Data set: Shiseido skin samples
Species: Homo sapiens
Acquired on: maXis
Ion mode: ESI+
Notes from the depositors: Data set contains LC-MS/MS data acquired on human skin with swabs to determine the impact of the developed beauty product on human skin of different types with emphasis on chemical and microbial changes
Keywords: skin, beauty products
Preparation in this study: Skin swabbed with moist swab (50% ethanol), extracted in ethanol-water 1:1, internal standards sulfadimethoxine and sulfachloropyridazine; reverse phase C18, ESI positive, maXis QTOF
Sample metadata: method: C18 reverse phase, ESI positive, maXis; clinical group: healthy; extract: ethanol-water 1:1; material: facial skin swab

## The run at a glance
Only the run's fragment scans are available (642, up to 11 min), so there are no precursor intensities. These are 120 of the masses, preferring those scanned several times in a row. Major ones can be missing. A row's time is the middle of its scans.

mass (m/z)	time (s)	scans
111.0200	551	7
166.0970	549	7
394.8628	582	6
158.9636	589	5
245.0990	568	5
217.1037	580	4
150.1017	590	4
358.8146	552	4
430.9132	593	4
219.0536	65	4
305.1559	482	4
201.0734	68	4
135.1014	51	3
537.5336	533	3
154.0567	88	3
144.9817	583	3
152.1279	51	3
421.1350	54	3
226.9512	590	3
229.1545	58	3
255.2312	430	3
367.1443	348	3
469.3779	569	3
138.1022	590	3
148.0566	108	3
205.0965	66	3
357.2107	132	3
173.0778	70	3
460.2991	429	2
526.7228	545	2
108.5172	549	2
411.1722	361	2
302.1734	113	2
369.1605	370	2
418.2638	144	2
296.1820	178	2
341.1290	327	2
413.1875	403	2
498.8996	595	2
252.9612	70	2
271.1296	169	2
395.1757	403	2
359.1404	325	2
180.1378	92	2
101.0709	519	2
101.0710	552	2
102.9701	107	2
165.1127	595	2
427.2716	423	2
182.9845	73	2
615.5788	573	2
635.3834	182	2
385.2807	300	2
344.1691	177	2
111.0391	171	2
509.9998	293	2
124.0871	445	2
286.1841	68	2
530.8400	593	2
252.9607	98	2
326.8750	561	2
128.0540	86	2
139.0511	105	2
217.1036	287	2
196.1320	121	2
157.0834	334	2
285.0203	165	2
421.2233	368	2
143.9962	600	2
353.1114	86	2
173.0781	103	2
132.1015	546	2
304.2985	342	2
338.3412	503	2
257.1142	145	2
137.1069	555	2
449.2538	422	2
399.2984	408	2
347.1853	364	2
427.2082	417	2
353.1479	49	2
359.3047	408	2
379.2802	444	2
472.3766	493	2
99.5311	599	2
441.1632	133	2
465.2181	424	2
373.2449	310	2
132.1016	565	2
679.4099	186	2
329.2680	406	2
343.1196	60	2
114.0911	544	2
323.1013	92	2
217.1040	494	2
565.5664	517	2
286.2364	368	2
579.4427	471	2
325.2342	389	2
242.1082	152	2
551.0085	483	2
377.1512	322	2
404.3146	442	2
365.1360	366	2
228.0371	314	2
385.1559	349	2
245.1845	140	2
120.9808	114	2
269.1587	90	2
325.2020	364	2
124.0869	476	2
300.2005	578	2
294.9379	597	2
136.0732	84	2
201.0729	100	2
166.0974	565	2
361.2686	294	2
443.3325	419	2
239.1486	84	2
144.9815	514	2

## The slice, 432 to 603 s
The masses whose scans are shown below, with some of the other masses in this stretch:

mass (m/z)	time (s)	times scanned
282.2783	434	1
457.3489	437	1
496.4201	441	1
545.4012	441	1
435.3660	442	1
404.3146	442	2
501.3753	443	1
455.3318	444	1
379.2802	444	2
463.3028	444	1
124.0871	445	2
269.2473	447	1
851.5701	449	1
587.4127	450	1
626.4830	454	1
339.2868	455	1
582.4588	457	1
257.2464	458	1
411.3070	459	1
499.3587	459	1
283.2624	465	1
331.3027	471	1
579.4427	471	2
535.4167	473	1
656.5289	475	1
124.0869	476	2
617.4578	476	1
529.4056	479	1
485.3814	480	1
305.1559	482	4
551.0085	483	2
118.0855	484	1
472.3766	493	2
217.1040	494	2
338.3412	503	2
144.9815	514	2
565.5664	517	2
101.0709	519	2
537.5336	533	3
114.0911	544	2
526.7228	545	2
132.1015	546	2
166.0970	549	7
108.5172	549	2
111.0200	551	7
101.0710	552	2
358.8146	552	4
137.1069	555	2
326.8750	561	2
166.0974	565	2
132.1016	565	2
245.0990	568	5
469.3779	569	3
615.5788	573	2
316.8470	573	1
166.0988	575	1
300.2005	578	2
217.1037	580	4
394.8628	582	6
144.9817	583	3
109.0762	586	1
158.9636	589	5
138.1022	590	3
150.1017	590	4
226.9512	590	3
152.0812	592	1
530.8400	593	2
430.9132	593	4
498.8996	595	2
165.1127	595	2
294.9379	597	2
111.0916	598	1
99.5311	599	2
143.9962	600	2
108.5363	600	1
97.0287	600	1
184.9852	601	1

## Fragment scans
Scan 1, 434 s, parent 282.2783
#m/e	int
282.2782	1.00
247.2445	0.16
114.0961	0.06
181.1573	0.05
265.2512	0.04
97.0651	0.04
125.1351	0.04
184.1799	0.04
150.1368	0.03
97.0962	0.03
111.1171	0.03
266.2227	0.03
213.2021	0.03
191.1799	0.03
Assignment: Composition C18H36NO+; not identified further.

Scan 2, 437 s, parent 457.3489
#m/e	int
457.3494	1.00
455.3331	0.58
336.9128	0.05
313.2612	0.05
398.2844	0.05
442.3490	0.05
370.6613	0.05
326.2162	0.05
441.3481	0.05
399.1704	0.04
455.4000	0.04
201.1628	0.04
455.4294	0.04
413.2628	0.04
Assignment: Tentative composition C26H49O6+. A better scan would help confirm this.

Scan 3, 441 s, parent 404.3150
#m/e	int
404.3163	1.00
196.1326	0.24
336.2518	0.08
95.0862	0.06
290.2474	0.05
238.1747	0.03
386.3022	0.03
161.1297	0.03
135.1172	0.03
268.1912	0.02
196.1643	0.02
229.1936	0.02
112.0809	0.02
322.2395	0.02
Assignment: Tentative composition C25H42NO3+. Estimated probability 0.61.
Peak formulas, by exact mass:
- m/z 95.0862 C7H11+
- m/z 135.1172 C10H15+
- m/z 196.1326 C11H18NO2+
- m/z 229.1936 C17H25+ loss of C8H17NO3
- m/z 268.1912 C15H26NO3+ loss of C10H16
- m/z 290.2474 C19H32NO+ loss of C6H10O2
- m/z 322.2395 C19H32NO3+ loss of C6H10
- m/z 336.2518 C20H34NO3+ loss of C5H8
- m/z 386.3022 C25H40NO2+ loss of H2O
- m/z 404.3163 C25H42NO3+ precursor

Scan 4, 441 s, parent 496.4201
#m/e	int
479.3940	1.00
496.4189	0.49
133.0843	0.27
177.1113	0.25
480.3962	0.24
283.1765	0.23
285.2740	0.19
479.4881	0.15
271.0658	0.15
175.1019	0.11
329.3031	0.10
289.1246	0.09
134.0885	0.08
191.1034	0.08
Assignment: Tentatively 3,6,9,12,15,18-Hexaoxadotriacontan-1-ol, CCCCCCCCCCCCCCOCCOCCOCCOCCOCCOCCO or a related isomer (C26H54O7, [M+NH4]+). A better scan would help confirm this. Estimated probability 0.52.
Peak formulas, by exact mass:
- m/z 283.1765 C12H27O7+
- m/z 479.3940 C26H55O7+ loss of NH3
- m/z 496.4189 C26H58NO7+ precursor

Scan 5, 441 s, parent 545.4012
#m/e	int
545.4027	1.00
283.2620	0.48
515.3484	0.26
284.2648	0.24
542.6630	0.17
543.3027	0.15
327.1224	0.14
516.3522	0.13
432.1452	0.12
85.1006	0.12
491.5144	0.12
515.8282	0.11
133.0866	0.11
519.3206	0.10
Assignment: Tentative composition C28H58NaO8+. This ion alone may not settle the call.

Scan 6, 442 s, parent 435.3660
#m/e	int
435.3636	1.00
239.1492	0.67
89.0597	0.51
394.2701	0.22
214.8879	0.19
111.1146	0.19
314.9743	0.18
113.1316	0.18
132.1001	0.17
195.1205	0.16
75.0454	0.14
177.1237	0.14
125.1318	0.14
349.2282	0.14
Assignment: Tentative composition C24H51O6+. A better scan would help confirm this.

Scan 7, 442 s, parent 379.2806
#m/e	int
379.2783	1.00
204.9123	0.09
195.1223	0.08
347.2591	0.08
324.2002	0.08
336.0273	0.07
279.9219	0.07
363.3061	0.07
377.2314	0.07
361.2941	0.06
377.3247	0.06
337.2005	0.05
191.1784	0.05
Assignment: Composition C21H40NaO4+; not identified further. This ion alone may not settle the call.

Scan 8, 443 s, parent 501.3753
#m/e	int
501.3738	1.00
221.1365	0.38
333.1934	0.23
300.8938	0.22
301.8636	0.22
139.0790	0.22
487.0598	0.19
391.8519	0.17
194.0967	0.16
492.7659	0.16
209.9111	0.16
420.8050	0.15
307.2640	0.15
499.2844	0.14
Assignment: Comes out with scan 4, and the two masses fit one molecule, C26H54O7, as [M+NH4]+ there and [M+Na]+ here. So this ion is probably C26H54NaO7+.

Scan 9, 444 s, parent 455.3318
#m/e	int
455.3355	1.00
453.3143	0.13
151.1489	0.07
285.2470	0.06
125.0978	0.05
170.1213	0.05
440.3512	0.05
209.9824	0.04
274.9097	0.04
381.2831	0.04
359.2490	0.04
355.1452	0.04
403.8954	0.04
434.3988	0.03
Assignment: Tentative composition C24H48NaO6+. This ion alone may not settle the call.

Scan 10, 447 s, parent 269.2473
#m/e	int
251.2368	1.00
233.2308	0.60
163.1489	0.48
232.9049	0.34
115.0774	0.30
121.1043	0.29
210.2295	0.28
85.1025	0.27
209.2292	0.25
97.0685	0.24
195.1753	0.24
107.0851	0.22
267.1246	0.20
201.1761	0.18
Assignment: Likely formula C17H32O2 ([M+H]+, ion C17H33O2+). Some main peaks are unassigned, so the spectrum may be mixed.

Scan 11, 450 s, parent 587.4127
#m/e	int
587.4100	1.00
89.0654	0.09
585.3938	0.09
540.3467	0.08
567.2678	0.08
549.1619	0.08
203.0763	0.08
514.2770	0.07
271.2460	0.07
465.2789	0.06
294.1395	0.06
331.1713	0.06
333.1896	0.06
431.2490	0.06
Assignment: Tentative composition C30H60NaO9+. This ion alone may not settle the call.

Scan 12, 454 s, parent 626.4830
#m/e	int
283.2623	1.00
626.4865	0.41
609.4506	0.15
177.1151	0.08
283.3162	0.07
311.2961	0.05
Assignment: Tentatively CCCCCCCCCCCCCCCC(=O)OCCOCCOCCOCCOCCOCCOCCOCCO or a related isomer (C32H64O10, [M+NH4]+). A better scan would help confirm this. Estimated probability 0.65.
Peak formulas, by exact mass:
- m/z 283.2623 C18H35O2+
- m/z 311.2961 C20H39O2+
- m/z 609.4506 C32H65O10+ loss of NH3
- m/z 626.4865 C32H68NO10+ precursor

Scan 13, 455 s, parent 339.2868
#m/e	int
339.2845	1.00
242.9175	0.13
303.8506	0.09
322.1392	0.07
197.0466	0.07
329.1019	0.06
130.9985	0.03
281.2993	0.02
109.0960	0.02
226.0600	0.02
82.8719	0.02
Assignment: Composition C19H40NaO3+; not identified further. This ion alone may not settle the call.

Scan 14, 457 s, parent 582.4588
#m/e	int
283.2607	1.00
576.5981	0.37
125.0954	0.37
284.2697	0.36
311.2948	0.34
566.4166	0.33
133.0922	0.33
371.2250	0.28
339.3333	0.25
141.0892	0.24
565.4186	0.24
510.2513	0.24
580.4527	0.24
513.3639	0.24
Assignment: Composition C30H64NO9+; not identified further. A better scan would help confirm this.

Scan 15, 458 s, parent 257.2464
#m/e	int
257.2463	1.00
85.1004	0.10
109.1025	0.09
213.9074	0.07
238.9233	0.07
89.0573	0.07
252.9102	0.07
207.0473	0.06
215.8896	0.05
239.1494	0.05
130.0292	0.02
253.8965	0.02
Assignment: Tentative composition C16H33O2+.

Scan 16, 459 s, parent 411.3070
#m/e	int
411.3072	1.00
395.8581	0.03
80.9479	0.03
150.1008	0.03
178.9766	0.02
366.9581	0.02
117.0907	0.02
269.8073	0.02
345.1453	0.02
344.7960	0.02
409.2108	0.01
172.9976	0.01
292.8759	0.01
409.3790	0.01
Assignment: Tentative composition C24H43O5+. A better scan would help confirm this.

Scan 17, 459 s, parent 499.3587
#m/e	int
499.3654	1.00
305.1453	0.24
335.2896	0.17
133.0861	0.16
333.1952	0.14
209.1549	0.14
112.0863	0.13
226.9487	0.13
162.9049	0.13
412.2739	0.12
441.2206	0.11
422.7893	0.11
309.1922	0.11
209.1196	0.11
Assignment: Composition C26H52NaO7+; not identified further. This ion alone may not settle the call.

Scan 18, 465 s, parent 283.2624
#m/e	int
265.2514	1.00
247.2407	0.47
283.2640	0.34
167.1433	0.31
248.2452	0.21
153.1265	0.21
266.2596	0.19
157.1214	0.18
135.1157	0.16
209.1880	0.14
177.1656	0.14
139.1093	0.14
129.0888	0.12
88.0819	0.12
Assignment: Tentative composition C18H35O2+. Estimated probability 0.80.
Peak formulas, by exact mass:
- m/z 135.1157 C10H15+
- m/z 153.1265 C10H17O+ loss of C8H18O
- m/z 157.1214 C9H17O2+ loss of C9H18
- m/z 167.1433 C11H19O+ loss of C7H16O
- m/z 209.1880 C14H25O+ loss of C4H10O
- m/z 247.2407 C18H31+ loss of 2 H2O
- m/z 265.2514 C18H33O+ loss of H2O
- m/z 283.2640 C18H35O2+ precursor

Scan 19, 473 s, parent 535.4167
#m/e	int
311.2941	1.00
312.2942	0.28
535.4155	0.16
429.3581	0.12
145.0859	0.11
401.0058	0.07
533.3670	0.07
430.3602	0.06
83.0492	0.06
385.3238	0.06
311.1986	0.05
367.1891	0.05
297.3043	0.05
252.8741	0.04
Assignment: Likely formula C29H58O8 ([M+H]+, ion C29H59O8+). Estimated probability 0.79. Class: Glycerolipids.
Peak formulas, by exact mass:
- m/z 83.0492 C5H7O+
- m/z 145.0859 C7H13O3+
- m/z 311.2941 C20H39O2+
- m/z 429.3581 C25H49O5+ loss of C4H10O3
- m/z 535.4155 C29H59O8+ precursor
Candidates for C29H58O8 [M+H]+, with the chance of each:
- CCCCCCCCCCCCCCCCCC(=O)OCCOCC(O)COCCOCCOCCO (in silico) (0.15)
- not listed (0.85)

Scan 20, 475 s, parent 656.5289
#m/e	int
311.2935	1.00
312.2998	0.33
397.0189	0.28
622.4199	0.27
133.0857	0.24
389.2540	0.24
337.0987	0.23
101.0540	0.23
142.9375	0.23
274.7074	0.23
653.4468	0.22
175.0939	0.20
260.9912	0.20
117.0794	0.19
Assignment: Composition C34H74NO10+; not identified further. A better scan would help confirm this.

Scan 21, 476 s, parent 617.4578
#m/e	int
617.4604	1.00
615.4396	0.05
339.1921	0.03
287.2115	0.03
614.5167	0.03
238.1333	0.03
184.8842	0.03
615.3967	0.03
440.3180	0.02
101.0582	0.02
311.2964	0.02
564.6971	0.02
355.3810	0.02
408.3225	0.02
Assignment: Tentative composition C32H66NaO9+. This ion alone may not settle the call.

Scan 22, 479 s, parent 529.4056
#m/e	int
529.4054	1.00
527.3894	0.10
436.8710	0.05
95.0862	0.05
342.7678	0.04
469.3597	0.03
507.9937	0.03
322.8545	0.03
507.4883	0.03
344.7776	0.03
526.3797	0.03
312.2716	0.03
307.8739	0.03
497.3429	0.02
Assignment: Tentative composition C28H58NaO7+. This ion alone may not settle the call.

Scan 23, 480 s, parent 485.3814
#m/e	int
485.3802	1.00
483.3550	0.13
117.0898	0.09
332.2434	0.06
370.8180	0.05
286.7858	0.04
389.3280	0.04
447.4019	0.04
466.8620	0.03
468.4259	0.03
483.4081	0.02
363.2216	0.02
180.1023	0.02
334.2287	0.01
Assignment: Tentative composition C26H54NaO6+. This ion alone may not settle the call.

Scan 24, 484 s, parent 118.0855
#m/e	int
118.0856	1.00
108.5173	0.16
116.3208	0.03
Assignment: Tentative composition C5H12NO2+. A better scan would help confirm this.

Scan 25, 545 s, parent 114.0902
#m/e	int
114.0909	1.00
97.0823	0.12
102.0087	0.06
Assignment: Composition C6H12NO+; not identified further. A better scan would help confirm this.

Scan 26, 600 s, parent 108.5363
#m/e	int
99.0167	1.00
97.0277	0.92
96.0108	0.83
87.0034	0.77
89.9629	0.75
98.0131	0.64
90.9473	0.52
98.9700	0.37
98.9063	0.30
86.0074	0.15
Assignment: Likely inorganic or metal-containing ion. A better scan would help confirm this. Estimated probability 0.74.

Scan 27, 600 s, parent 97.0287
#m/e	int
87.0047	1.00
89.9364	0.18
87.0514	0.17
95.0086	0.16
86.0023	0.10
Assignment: Tentative composition C5H5O2+. A better scan would help confirm this. Some main peaks are unassigned, so the spectrum may be mixed.

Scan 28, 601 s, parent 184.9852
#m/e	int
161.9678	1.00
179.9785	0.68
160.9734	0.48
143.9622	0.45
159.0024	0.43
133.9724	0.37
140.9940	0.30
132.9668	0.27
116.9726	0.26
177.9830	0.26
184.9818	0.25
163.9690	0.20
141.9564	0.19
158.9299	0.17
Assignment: Likely inorganic or metal-containing ion. A better scan would help confirm this. Estimated probability 0.78.

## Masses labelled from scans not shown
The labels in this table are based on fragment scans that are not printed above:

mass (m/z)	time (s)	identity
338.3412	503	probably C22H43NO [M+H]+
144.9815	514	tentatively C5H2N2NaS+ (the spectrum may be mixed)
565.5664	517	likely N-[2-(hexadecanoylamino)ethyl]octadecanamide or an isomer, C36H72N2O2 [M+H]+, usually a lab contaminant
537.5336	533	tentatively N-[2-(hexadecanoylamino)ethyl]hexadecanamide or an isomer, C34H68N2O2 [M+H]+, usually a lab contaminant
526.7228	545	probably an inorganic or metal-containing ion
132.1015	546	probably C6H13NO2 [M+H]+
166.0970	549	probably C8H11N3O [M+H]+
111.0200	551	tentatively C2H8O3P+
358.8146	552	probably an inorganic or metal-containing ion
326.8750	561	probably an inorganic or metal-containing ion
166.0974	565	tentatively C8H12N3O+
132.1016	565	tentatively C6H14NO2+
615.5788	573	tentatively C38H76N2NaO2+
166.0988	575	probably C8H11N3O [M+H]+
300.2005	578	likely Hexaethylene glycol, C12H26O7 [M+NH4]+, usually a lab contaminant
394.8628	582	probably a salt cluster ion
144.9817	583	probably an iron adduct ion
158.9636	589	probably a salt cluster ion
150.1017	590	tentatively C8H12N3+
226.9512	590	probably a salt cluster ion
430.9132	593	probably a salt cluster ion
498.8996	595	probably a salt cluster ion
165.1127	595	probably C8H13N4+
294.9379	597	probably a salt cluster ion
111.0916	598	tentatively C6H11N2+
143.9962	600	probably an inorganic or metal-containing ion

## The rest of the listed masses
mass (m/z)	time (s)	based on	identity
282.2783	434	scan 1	probably C18H36NO+
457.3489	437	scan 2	tentatively C26H49O6+
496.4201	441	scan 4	tentatively 3,6,9,12,15,18-Hexaoxadotriacontan-1-ol or an isomer, C26H54O7 [M+NH4]+, usually a lab contaminant
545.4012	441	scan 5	tentatively C28H58NaO8+
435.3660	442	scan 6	tentatively C24H51O6+
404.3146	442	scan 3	tentatively C25H42NO3+
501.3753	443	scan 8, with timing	probably [M+Na]+ of the molecule that gives 496.4201 (tentatively 3,6,9,12,15,18-Hexaoxadotriacontan-1-ol or an isomer), usually a lab contaminant
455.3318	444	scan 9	tentatively C24H48NaO6+
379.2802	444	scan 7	probably C21H40NaO4+
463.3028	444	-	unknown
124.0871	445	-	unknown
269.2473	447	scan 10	probably C17H32O2 [M+H]+ (the spectrum may be mixed)
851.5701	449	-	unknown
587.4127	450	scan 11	tentatively C30H60NaO9+
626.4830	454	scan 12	tentatively CCCCCCCCCCCCCCCC(=O)OCCOCCOCCOCCOCCOCCOCCOCCO or an isomer, C32H64O10 [M+NH4]+, usually a lab contaminant
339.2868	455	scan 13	probably C19H40NaO3+
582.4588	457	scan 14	probably C30H64NO9+
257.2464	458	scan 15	tentatively C16H33O2+
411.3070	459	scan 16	tentatively C24H43O5+
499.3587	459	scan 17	probably C26H52NaO7+
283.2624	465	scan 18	tentatively C18H35O2+
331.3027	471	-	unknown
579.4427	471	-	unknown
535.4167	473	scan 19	probably C29H58O8 [M+H]+
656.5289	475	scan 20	probably C34H74NO10+
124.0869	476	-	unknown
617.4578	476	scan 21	tentatively C32H66NaO9+
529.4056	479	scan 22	tentatively C28H58NaO7+
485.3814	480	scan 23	tentatively C26H54NaO6+
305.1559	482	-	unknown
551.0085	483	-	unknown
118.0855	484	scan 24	tentatively C5H12NO2+
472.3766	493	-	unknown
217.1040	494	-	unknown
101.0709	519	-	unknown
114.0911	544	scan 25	probably C6H12NO+
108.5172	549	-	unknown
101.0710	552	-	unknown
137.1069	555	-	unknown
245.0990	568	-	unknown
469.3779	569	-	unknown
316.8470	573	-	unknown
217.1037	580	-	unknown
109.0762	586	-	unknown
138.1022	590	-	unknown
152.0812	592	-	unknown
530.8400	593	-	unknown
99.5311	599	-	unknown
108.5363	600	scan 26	probably an inorganic or metal-containing ion
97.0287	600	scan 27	tentatively C5H5O2+ (the spectrum may be mixed)
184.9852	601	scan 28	probably an inorganic or metal-containing ion

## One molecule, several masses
- At 441 s, 2 masses probably come from one molecule, tentatively 3,6,9,12,15,18-Hexaoxadotriacontan-1-ol or an isomer (C26H54O7), usually a lab contaminant: 496.4201 [M+NH4]+ and 501.3753 [M+Na]+.